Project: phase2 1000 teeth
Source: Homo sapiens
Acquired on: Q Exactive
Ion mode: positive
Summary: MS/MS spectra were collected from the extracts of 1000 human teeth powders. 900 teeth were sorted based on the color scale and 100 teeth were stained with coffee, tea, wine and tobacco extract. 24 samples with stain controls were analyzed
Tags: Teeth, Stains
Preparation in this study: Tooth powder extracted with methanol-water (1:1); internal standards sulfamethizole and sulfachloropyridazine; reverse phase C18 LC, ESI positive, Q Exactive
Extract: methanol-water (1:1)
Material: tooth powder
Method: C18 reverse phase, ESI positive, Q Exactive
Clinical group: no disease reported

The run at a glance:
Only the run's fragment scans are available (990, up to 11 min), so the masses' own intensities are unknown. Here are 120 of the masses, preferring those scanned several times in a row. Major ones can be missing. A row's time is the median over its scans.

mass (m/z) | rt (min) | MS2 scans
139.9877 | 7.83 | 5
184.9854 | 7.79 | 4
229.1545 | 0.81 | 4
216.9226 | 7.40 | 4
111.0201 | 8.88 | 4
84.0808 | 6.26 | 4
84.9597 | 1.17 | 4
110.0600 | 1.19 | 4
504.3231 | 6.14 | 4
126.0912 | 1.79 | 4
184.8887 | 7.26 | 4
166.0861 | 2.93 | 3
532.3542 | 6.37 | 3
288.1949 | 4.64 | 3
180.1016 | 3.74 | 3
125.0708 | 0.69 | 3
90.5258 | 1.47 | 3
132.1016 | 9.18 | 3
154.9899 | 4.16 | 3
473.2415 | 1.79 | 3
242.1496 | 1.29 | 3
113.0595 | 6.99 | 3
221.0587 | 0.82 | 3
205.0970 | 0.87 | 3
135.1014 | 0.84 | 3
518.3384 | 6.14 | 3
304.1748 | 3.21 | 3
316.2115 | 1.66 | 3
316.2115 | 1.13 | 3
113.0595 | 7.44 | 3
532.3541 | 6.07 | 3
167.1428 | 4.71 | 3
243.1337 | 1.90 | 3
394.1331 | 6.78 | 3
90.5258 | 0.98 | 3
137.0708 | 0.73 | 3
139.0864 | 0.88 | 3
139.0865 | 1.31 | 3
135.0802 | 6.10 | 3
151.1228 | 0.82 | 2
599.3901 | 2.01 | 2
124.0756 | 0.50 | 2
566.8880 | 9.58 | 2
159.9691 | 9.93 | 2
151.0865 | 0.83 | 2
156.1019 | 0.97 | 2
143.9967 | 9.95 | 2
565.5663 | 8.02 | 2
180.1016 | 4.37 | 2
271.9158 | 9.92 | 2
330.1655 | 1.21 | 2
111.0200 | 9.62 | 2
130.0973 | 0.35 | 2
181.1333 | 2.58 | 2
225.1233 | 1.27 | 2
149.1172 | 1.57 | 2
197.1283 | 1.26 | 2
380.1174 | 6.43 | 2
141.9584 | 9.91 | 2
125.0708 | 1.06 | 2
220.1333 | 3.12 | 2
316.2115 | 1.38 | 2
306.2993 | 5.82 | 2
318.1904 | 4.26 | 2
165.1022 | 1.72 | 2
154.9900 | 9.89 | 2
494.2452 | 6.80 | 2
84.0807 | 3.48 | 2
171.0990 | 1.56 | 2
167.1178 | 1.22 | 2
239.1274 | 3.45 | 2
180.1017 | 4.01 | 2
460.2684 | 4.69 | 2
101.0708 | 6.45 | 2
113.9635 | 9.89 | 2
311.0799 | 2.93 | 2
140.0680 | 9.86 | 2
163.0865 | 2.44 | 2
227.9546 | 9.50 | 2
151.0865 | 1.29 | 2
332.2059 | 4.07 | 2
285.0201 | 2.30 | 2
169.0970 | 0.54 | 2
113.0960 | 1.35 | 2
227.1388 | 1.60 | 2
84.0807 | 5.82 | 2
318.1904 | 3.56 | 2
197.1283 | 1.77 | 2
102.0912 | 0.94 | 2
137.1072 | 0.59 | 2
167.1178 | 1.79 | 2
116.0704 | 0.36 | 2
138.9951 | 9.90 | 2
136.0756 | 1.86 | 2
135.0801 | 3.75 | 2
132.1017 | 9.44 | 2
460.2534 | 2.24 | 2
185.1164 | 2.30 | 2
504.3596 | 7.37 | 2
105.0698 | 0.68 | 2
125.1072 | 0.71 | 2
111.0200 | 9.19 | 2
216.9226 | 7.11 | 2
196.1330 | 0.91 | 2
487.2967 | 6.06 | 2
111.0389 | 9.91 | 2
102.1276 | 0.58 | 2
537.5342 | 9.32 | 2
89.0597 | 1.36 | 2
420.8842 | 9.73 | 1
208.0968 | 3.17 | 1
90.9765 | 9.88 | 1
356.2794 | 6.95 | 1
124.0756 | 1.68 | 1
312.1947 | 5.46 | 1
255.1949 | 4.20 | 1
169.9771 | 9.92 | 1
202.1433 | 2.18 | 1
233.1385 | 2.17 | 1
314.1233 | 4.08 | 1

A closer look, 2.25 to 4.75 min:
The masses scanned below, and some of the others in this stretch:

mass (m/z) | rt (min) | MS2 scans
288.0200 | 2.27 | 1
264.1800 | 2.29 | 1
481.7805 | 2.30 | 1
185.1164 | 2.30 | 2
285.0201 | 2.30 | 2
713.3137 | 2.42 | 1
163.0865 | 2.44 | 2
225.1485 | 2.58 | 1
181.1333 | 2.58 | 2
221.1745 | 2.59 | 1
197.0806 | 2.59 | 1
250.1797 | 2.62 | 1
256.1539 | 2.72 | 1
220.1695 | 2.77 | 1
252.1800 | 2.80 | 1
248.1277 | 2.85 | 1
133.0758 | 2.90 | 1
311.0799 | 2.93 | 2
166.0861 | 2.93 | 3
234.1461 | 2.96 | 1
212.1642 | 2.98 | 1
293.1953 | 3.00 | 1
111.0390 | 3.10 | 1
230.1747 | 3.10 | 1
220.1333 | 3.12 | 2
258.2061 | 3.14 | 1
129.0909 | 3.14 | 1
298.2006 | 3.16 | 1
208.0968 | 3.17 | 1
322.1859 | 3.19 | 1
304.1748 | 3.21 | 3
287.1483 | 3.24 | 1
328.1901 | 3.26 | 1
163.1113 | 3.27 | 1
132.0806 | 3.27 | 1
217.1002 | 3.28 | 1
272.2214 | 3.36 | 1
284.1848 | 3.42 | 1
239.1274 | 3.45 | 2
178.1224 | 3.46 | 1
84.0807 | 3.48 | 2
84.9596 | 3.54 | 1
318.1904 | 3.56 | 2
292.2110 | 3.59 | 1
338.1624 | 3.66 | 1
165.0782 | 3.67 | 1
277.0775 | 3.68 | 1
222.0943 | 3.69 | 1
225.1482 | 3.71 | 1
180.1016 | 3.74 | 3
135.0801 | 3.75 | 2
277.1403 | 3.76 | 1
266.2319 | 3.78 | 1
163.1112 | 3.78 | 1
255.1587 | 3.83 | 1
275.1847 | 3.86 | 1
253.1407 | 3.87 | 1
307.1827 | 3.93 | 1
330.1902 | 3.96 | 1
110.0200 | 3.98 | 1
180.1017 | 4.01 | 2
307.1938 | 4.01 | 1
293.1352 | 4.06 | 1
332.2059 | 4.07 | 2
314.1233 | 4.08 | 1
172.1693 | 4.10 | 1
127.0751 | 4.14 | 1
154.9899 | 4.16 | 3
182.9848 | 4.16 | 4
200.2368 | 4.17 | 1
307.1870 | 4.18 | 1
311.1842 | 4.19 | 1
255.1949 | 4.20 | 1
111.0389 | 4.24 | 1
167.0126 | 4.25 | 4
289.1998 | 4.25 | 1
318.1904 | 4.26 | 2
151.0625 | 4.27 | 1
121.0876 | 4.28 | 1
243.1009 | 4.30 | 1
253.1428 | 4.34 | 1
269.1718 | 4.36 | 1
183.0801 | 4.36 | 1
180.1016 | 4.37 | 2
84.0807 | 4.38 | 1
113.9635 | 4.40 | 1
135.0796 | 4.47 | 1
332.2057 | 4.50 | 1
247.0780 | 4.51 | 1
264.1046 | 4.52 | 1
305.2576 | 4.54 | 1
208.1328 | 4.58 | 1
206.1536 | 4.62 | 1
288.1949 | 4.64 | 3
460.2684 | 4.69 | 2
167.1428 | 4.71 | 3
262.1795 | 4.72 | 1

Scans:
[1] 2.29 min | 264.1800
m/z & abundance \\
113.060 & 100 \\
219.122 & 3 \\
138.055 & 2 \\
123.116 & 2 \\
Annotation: Composition C12H26NO5+; not identified further. (p = 0.99).
Annotated peaks:
  m/z 113.060 C6H9O2+

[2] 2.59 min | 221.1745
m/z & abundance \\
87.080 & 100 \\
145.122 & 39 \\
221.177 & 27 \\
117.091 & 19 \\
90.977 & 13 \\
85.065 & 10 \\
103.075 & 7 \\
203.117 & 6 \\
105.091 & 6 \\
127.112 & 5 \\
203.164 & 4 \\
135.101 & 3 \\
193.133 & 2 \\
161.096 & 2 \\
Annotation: Likely formula C11H24O4 ([M+H]+, ion C11H25O4+). (p = 0.99). Likely class: Organooxygen compounds.
Annotated peaks:
  m/z 85.065 C5H9O+
  m/z 87.080 C5H11O+
  m/z 103.075 C5H11O2+
  m/z 105.091 C5H13O2+
  m/z 117.091 C6H13O2+
  m/z 127.112 C8H15O+
  m/z 145.122 C8H17O2+
  m/z 221.177 C11H25O4+ precursor

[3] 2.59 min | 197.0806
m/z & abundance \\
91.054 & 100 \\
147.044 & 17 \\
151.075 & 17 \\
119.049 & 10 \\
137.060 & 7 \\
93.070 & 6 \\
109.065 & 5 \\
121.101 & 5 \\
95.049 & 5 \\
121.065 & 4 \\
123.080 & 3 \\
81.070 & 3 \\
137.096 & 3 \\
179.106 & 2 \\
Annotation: Likely formula C10H12O4 ([M+H]+, ion C10H13O4+). (p = 0.79).
Annotated peaks:
  m/z 91.054 C7H7+
  m/z 93.070 C7H9+
  m/z 95.049 C6H7O+
  m/z 109.065 C7H9O+
  m/z 119.049 C8H7O+
  m/z 121.065 C8H9O+
  m/z 137.060 C8H9O2+
  m/z 147.044 C9H7O2+
  m/z 151.075 C9H11O2+

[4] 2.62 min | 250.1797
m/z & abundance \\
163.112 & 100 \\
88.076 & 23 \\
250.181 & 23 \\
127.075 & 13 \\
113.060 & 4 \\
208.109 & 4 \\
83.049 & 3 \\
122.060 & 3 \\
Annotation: Likely formula C15H23NO2 ([M+H]+, ion C15H24NO2+). (p = 0.93).
Annotated peaks:
  m/z 88.076 C4H10NO+
  m/z 113.060 C6H9O2+
  m/z 127.075 C7H11O2+
  m/z 163.112 C11H15O+
  m/z 250.181 C15H24NO2+ precursor

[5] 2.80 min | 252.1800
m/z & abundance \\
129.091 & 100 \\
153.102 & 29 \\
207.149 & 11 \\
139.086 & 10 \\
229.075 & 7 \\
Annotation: Likely formula C11H22O5 ([M+NH4]+, ion C11H26NO5+). (p = 0.98).
Ranked candidates for C11H22O5 [M+NH4]+:
  2-[2-(2-hydroxyethoxy)ethoxy]ethyl 2-methylbutanoate, CCC(C)C(=O)OCCOCCOCCO: 0.21
  CC(C)CC(=O)OCCOCCOCCO (in silico): 0.08
  2-[2-(2-hydroxyethoxy)ethoxy]ethyl pentanoate, CCCCC(=O)OCCOCCOCCO: 0.07
  other: 0.64
Annotated peaks:
  m/z 129.091 C7H13O2+

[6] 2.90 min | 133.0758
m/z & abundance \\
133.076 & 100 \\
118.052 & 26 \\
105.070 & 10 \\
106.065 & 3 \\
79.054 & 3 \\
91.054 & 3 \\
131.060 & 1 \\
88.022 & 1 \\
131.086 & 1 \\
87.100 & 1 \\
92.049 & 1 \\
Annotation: Likely formula C8H8N2 ([M+H]+, ion C8H9N2+). (p = 1.00).
Annotated peaks:
  m/z 79.054 C6H7+
  m/z 91.054 C7H7+
  m/z 106.065 C7H8N+
  m/z 118.052 C7H6N2+•
  m/z 133.076 C8H9N2+ precursor

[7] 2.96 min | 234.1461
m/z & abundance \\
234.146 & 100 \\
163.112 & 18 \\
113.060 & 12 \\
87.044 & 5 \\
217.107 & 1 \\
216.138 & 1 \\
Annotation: Composition C12H21NNaO2+; not identified further. Another ion of the same compound would help confirm this. (p = 0.98).
Annotated peaks:
  m/z 87.044 C4H7O2+
  m/z 113.060 C6H9O2+
  m/z 163.112 C11H15O+
  m/z 234.146 C12H21NNaO2+ precursor

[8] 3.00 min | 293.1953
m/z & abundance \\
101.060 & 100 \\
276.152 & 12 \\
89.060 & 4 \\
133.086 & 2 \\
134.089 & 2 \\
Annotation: Likely formula C14H28O6 ([M+H]+, ion C14H29O6+). (p = 0.97).
Annotated peaks:
  m/z 101.060 C5H9O2+

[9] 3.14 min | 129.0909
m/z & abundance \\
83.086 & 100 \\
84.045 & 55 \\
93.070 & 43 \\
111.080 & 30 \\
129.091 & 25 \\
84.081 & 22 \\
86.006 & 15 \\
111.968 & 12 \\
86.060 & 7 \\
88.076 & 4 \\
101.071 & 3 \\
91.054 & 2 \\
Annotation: Neutral losses: H2O to 111.080, 2 H2O to 93.070, CH2O2 to 83.086. Low-mass fragments fit 111.080 C7H11O+, 86.060 C4H8NO+, 84.081 C5H10N+, 84.045 C4H6NO+, 83.086 C6H11+. Commonly read as 84.081 (lysine or pipecolate immonium), 84.045 (glutamate or glutamine fragment), though other structures fit. Formula: undetermined. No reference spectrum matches.

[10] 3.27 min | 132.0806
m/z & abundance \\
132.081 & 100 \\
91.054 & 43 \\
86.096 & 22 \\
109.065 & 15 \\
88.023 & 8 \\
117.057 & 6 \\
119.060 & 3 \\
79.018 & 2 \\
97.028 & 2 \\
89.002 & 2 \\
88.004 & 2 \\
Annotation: Composition C9H10N+; not identified further. (p = 0.99). Likely class: Benzene and substituted derivatives.
Annotated peaks:
  m/z 91.054 C7H7+
  m/z 117.057 C8H7N+•
  m/z 132.081 C9H10N+ precursor

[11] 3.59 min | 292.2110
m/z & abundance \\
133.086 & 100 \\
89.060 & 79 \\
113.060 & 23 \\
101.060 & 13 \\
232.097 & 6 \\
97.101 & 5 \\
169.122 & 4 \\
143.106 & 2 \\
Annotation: Ion formula probably C14H30NO5+. (p = 0.66).
Annotated peaks:
  m/z 89.060 C4H9O2+
  m/z 97.101 C7H13+
  m/z 101.060 C5H9O2+
  m/z 113.060 C6H9O2+
  m/z 133.086 C6H13O3+

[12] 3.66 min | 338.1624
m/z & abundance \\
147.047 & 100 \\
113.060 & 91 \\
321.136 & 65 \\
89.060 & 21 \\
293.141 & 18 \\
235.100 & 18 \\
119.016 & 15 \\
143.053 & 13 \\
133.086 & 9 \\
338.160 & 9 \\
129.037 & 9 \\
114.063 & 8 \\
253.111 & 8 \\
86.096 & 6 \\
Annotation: Composition C14H28NO6S+; not identified further. (p = 0.92).
Annotated peaks:
  m/z 89.060 C4H9O2+
  m/z 113.060 C6H9O2+
  m/z 119.016 C4H7O2S+
  m/z 129.037 C6H9OS+
  m/z 133.086 C6H13O3+
  m/z 143.053 C7H11OS+
  m/z 147.047 C6H11O2S+
  m/z 235.100 C10H19O4S+
  m/z 253.111 C10H21O5S+
  m/z 293.141 C13H25O5S+
  m/z 321.136 C14H25O6S+
  m/z 338.160 C14H28NO6S+ precursor

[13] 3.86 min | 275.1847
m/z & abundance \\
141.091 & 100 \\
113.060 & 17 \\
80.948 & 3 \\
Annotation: Ion formula probably C14H27O5+. (p = 0.53).
Annotated peaks:
  m/z 113.060 C6H9O2+
  m/z 141.091 C8H13O2+

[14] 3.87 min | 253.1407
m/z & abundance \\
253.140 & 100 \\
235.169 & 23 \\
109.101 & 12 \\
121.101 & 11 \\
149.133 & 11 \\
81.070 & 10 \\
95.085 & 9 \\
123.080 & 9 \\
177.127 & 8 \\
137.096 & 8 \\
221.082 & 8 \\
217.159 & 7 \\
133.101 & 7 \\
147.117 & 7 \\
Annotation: Ion formula probably C12H22NaO4+. This spectrum alone may not be enough to confirm it. (p = 0.65).
Annotated peaks:
  m/z 81.070 C6H9+
  m/z 95.085 C7H11+
  m/z 109.101 C8H13+
  m/z 121.101 C9H13+
  m/z 123.080 C8H11O+
  m/z 133.101 C10H13+
  m/z 137.096 C9H13O+
  m/z 147.117 C11H15+
  m/z 149.133 C11H17+
  m/z 177.127 C12H17O+
  m/z 253.140 C12H22NaO4+ precursor

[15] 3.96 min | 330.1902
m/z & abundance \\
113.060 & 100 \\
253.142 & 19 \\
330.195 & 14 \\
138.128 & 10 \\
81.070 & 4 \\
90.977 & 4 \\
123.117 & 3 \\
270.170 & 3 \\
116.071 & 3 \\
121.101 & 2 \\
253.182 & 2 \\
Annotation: Composition C16H28NO6+; not identified further. Another ion of the same compound would help confirm this. (p = 0.91).
Annotated peaks:
  m/z 113.060 C6H9O2+
  m/z 138.128 C9H16N+
  m/z 253.142 C14H21O4+

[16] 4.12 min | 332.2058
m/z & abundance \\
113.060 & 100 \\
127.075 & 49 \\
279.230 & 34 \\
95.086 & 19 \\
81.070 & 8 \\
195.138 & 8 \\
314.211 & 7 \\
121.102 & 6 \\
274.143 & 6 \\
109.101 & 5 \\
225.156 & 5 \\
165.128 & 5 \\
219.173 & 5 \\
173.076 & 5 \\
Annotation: Ion formula probably C16H30NO6+. (p = 0.61).
Annotated peaks:
  m/z 81.070 C6H9+
  m/z 95.086 C7H11+
  m/z 109.101 C8H13+
  m/z 113.060 C6H9O2+
  m/z 121.102 C9H13+
  m/z 127.075 C7H11O2+
  m/z 165.128 C11H17O+
  m/z 195.138 C12H19O2+

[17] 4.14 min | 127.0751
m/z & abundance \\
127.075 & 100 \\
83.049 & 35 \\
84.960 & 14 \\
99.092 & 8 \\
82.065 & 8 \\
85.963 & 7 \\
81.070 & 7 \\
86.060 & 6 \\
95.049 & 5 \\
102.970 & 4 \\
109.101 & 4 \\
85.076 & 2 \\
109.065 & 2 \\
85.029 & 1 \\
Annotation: Composition C7H11O2+; not identified further.

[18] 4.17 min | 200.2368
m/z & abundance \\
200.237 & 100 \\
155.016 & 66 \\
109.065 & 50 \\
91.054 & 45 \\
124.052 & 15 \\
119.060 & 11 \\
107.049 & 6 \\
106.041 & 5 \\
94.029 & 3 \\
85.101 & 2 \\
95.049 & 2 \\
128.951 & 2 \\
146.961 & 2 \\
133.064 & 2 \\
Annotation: Ion formula probably C13H30N+.

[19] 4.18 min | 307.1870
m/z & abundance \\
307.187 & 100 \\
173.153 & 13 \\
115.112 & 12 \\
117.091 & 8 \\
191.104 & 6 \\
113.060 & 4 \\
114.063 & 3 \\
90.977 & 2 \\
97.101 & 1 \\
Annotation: Likely formula C16H28O4 ([M+Na]+, ion C16H28NaO4+). Another ion of the same compound would help confirm this. (p = 0.76).
Annotated peaks:
  m/z 97.101 C7H13+
  m/z 113.060 C6H9O2+
  m/z 115.112 C7H15O+
  m/z 117.091 C6H13O2+
  m/z 173.153 C10H21O2+
  m/z 191.104 C10H16NaO2+
  m/z 307.187 C16H28NaO4+ precursor

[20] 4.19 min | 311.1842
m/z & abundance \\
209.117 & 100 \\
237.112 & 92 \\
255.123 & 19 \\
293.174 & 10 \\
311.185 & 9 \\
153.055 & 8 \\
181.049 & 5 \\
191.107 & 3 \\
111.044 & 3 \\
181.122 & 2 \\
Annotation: Likely formula C17H26O5 ([M+H]+, ion C17H27O5+). (p = 0.83).
Annotated peaks:
  m/z 153.055 C8H9O3+
  m/z 181.049 C9H9O4+
  m/z 209.117 C12H17O3+
  m/z 237.112 C13H17O4+
  m/z 255.123 C13H19O5+
  m/z 293.174 C17H25O4+
  m/z 311.185 C17H27O5+ precursor

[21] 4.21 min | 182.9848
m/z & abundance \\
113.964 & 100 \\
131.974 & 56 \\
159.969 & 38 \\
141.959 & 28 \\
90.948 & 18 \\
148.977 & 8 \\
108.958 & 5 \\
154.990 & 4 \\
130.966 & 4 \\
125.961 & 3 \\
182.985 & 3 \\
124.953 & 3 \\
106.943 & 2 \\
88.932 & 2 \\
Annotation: Likely inorganic or metal-containing ion. (p = 0.80)

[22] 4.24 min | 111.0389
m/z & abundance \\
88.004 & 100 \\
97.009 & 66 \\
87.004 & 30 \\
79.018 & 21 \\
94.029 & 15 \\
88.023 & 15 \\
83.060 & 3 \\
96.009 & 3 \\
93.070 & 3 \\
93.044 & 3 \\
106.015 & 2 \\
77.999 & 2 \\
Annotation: Formula: undetermined. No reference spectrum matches.

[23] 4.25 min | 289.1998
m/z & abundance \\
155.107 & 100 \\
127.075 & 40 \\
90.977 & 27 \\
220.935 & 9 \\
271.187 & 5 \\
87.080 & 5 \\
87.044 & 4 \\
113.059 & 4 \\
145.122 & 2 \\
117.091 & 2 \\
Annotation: Formula candidates: C15H29O5+, score 0.83. Top candidate: [M+H]+ of C15H28O5. Assuming C15H29O5+: assigned ions: 155.107 C9H15O2+, 127.075 C7H11O2+, 87.080 C5H11O+, 87.044 C4H7O2+. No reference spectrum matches.

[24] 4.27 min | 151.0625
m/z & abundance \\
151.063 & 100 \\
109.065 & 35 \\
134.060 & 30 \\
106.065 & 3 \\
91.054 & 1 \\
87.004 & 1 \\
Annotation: Low-mass fragments fit 109.065 C7H9O+, 106.065 C7H8N+. Formula: undetermined. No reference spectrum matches.

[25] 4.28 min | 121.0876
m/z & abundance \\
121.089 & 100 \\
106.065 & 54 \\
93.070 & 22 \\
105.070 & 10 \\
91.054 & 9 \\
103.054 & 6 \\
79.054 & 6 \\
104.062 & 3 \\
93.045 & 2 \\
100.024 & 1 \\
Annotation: Low-mass fragments fit 106.065 C7H8N+, 105.070 C8H9+, 93.070 C7H9+, 91.054 C7H7+, 79.054 C6H7+. Commonly read as 91.054 (benzyl or tropylium), though other structures fit. Formula: undetermined. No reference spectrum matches.

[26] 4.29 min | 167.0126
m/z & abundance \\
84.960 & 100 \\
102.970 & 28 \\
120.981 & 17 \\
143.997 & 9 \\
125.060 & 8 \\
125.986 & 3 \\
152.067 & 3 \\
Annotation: Likely inorganic or metal-containing ion. (p = 0.80)

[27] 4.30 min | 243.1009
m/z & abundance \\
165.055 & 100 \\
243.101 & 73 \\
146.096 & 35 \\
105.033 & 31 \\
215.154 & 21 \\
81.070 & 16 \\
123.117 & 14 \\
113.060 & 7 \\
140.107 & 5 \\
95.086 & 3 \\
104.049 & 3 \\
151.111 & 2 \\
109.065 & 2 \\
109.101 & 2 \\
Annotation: Likely formula C15H14O3 ([M+H]+, ion C15H15O3+). (p = 0.97). Likely class: Benzene and substituted derivatives.
Annotated peaks:
  m/z 81.070 C6H9+
  m/z 105.033 C7H5O+
  m/z 113.060 C6H9O2+
  m/z 165.055 C9H9O3+
  m/z 243.101 C15H15O3+ precursor

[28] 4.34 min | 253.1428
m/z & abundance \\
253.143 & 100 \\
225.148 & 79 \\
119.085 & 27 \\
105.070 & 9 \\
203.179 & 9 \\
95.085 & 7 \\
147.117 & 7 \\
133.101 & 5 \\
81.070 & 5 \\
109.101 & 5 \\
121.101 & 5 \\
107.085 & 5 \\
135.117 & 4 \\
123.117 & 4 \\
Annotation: Likely formula C14H20O4 ([M+H]+, ion C14H21O4+). (p = 0.89).
Annotated peaks:
  m/z 81.070 C6H9+
  m/z 95.085 C7H11+
  m/z 105.070 C8H9+
  m/z 107.085 C8H11+
  m/z 109.101 C8H13+
  m/z 119.085 C9H11+
  m/z 121.101 C9H13+
  m/z 123.117 C9H15+
  m/z 133.101 C10H13+
  m/z 135.117 C10H15+
  m/z 147.117 C11H15+
  m/z 225.148 C13H21O3+
  m/z 253.143 C14H21O4+ precursor

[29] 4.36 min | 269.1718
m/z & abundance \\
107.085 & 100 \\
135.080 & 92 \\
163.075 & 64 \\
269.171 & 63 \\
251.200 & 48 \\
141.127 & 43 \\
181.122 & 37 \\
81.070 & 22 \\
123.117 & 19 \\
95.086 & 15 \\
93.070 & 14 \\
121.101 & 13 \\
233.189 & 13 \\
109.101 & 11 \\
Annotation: Low-mass fragments fit 141.127 C9H17O+. Formula: undetermined. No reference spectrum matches.

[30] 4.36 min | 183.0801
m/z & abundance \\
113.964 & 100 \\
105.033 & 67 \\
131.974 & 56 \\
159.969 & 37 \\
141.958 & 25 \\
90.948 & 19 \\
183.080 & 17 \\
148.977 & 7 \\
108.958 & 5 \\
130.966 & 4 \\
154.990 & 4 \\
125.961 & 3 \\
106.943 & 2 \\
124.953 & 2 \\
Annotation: Ion formula probably C13H11O+. Some main peaks are unassigned, so the spectrum may be mixed.

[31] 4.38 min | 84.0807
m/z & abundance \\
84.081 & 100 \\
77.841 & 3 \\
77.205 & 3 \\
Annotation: Composition C5H10N+; not identified further. A better scan would help confirm this.

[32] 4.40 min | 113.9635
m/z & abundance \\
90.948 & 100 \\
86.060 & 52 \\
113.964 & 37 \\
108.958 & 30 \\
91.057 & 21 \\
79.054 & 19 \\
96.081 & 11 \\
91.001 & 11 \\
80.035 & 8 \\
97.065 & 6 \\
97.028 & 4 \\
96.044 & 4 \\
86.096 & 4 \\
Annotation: Formula: undetermined. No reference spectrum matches.

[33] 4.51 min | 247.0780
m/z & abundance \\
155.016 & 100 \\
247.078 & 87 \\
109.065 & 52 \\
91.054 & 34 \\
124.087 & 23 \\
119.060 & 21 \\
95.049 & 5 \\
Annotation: [M+H]+ of C14H14O2S, probably 1-methyl-4-(4-methylphenyl)sulfonylbenzene, Cc1ccc(S(=O)(=O)c2ccc(C)cc2)cc1. (p = 0.73). Likely class: Benzene and substituted derivatives.
Ranked candidates for C14H14O2S [M+H]+:
  1-methyl-4-(4-methylphenyl)sulfonylbenzene, Cc1ccc(S(=O)(=O)c2ccc(C)cc2)cc1: 0.73
  other: 0.27
Annotated peaks:
  m/z 91.054 C7H7+ (piece *c1ccc(C)cc1)
  m/z 95.049 C6H7O+
  m/z 109.065 C7H9O+
  m/z 155.016 C7H7O2S+ (piece *S(=O)(=O)c1ccc(C)cc1)
  m/z 247.078 C14H15O2S+ precursor

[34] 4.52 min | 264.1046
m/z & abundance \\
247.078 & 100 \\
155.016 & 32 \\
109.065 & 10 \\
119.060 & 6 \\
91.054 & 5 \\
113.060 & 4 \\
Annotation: Elutes with scan 33, and the two masses fit one molecule, C14H14O2S, as [M+H]+ there and [M+NH4]+ here. The ion is then C14H18NO2S+.
Annotated peaks:
  m/z 91.054 C7H7+
  m/z 109.065 C7H9O+
  m/z 113.060 C6H9O2+
  m/z 155.016 C7H7O2S+
  m/z 247.078 C14H15O2S+

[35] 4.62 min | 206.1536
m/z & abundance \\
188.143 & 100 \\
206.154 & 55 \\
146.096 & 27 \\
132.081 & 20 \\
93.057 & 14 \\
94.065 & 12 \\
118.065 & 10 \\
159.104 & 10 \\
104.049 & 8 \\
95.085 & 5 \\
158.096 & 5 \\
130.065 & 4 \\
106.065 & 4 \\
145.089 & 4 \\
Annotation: Likely formula C13H19NO ([M+H]+, ion C13H20NO+). (p = 0.97).
Annotated peaks:
  m/z 93.057 C6H7N+•
  m/z 94.065 C6H8N+
  m/z 95.085 C7H11+
  m/z 104.049 C7H6N+
  m/z 106.065 C7H8N+
  m/z 118.065 C8H8N+
  m/z 132.081 C9H10N+
  m/z 146.096 C10H12N+
  m/z 158.096 C11H12N+
  m/z 188.143 C13H18N+
  m/z 206.154 C13H20NO+ precursor

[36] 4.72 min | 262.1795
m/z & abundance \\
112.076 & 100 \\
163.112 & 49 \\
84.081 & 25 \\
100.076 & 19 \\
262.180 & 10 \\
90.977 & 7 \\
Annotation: Composition C16H24NO2+; not identified further. (p = 0.99).
Annotated peaks:
  m/z 84.081 C5H10N+
  m/z 100.076 C5H10NO+
  m/z 112.076 C6H10NO+
  m/z 163.112 C11H15O+
  m/z 262.180 C16H24NO2+ precursor

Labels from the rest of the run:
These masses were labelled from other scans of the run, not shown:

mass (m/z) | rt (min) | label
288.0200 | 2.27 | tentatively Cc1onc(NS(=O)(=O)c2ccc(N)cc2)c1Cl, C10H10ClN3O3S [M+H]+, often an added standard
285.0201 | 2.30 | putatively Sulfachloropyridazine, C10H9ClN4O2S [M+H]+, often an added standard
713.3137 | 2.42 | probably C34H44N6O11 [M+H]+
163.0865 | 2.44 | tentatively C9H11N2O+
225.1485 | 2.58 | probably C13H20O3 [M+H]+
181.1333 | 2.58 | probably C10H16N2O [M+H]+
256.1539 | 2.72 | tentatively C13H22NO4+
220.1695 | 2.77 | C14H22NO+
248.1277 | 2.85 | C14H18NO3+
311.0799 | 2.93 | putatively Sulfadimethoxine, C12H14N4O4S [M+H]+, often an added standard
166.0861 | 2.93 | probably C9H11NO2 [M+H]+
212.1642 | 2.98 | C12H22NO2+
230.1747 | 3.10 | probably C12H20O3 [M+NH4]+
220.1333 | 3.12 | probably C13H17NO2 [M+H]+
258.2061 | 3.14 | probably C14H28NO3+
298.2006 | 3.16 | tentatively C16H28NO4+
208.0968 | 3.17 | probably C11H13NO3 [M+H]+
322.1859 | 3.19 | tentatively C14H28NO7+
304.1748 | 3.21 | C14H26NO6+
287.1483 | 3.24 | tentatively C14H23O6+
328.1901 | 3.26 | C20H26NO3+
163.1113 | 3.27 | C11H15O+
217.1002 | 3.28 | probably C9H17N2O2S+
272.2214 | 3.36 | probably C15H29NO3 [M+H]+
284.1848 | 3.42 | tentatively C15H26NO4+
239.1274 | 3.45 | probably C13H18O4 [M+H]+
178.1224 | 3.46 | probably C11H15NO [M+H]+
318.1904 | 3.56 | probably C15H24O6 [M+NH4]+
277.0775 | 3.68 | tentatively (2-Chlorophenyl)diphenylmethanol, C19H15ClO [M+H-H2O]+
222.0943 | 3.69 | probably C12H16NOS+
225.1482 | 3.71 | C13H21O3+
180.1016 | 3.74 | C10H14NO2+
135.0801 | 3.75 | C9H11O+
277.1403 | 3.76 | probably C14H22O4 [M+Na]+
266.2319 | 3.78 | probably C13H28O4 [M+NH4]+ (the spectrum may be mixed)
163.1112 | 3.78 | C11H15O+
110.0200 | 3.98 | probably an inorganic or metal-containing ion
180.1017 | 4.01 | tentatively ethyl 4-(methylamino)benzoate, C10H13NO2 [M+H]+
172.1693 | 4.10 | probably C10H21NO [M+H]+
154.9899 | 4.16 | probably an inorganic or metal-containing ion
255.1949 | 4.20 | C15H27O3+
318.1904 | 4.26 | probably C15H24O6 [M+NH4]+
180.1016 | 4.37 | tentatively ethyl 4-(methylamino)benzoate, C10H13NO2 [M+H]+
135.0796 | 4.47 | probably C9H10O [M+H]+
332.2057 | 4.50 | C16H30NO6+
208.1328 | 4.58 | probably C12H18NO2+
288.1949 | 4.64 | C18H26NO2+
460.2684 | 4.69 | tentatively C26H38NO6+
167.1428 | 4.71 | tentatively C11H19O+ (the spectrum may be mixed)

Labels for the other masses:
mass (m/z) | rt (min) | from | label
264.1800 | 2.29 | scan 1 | C12H26NO5+
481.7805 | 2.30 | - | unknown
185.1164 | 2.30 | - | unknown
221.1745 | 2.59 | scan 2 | probably C11H24O4 [M+H]+
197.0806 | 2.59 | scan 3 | probably C10H12O4 [M+H]+
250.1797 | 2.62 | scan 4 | probably C15H23NO2 [M+H]+
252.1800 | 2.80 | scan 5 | probably C11H22O5 [M+NH4]+
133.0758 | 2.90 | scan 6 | probably C8H8N2 [M+H]+
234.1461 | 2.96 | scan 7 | probably C12H21NNaO2+
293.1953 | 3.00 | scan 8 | probably C14H28O6 [M+H]+
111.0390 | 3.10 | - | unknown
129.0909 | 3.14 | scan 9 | unknown
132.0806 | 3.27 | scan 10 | C9H10N+
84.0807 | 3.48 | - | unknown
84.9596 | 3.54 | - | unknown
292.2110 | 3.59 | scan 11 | tentatively C14H30NO5+
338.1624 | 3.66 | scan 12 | C14H28NO6S+
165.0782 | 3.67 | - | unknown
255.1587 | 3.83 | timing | probably [M+H]+ of the molecule that gives 277.1403 (C14H22O4)
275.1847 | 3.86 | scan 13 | tentatively C14H27O5+
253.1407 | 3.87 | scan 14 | tentatively C12H22NaO4+
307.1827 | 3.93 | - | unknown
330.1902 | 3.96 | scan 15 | probably C16H28NO6+
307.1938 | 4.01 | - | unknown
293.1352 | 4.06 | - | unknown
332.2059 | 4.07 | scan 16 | tentatively C16H30NO6+
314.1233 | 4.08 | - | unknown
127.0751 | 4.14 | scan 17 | probably C7H11O2+
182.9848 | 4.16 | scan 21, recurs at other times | probably an inorganic or metal-containing ion (perhaps background, or a peak's tail)
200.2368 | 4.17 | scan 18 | tentatively C13H30N+
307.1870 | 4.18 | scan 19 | probably C16H28O4 [M+Na]+
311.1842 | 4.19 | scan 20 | probably C17H26O5 [M+H]+
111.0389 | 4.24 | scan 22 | unknown
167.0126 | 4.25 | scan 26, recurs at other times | probably an inorganic or metal-containing ion (perhaps background, or a peak's tail)
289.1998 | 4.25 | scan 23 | unknown
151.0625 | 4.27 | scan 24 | unknown
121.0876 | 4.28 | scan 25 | unknown
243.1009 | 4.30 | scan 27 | probably C15H14O3 [M+H]+
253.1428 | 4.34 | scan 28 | probably C14H20O4 [M+H]+
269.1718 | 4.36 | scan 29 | unknown
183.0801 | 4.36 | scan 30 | tentatively C13H11O+ (the spectrum may be mixed)
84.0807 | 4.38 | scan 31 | probably C5H10N+
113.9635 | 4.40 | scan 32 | unknown
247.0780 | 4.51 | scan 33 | likely 1-methyl-4-(4-methylphenyl)sulfonylbenzene, C14H14O2S [M+H]+, usually a lab contaminant
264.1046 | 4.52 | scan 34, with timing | probably [M+NH4]+ of the molecule that gives 247.0780 (likely 1-methyl-4-(4-methylphenyl)sulfonylbenzene), usually a lab contaminant
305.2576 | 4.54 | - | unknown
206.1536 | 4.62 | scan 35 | probably C13H19NO [M+H]+
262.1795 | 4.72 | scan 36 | C16H24NO2+

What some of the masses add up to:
- At 3.76 min, 2 masses probably come from one molecule, C14H22O4: 277.1403 [M+Na]+ and 255.1587 [M+H]+.
- At 4.51 min, 2 masses probably come from one molecule, likely 1-methyl-4-(4-methylphenyl)sulfonylbenzene (C14H14O2S), usually a lab contaminant: 247.0780 [M+H]+ and 264.1046 [M+NH4]+.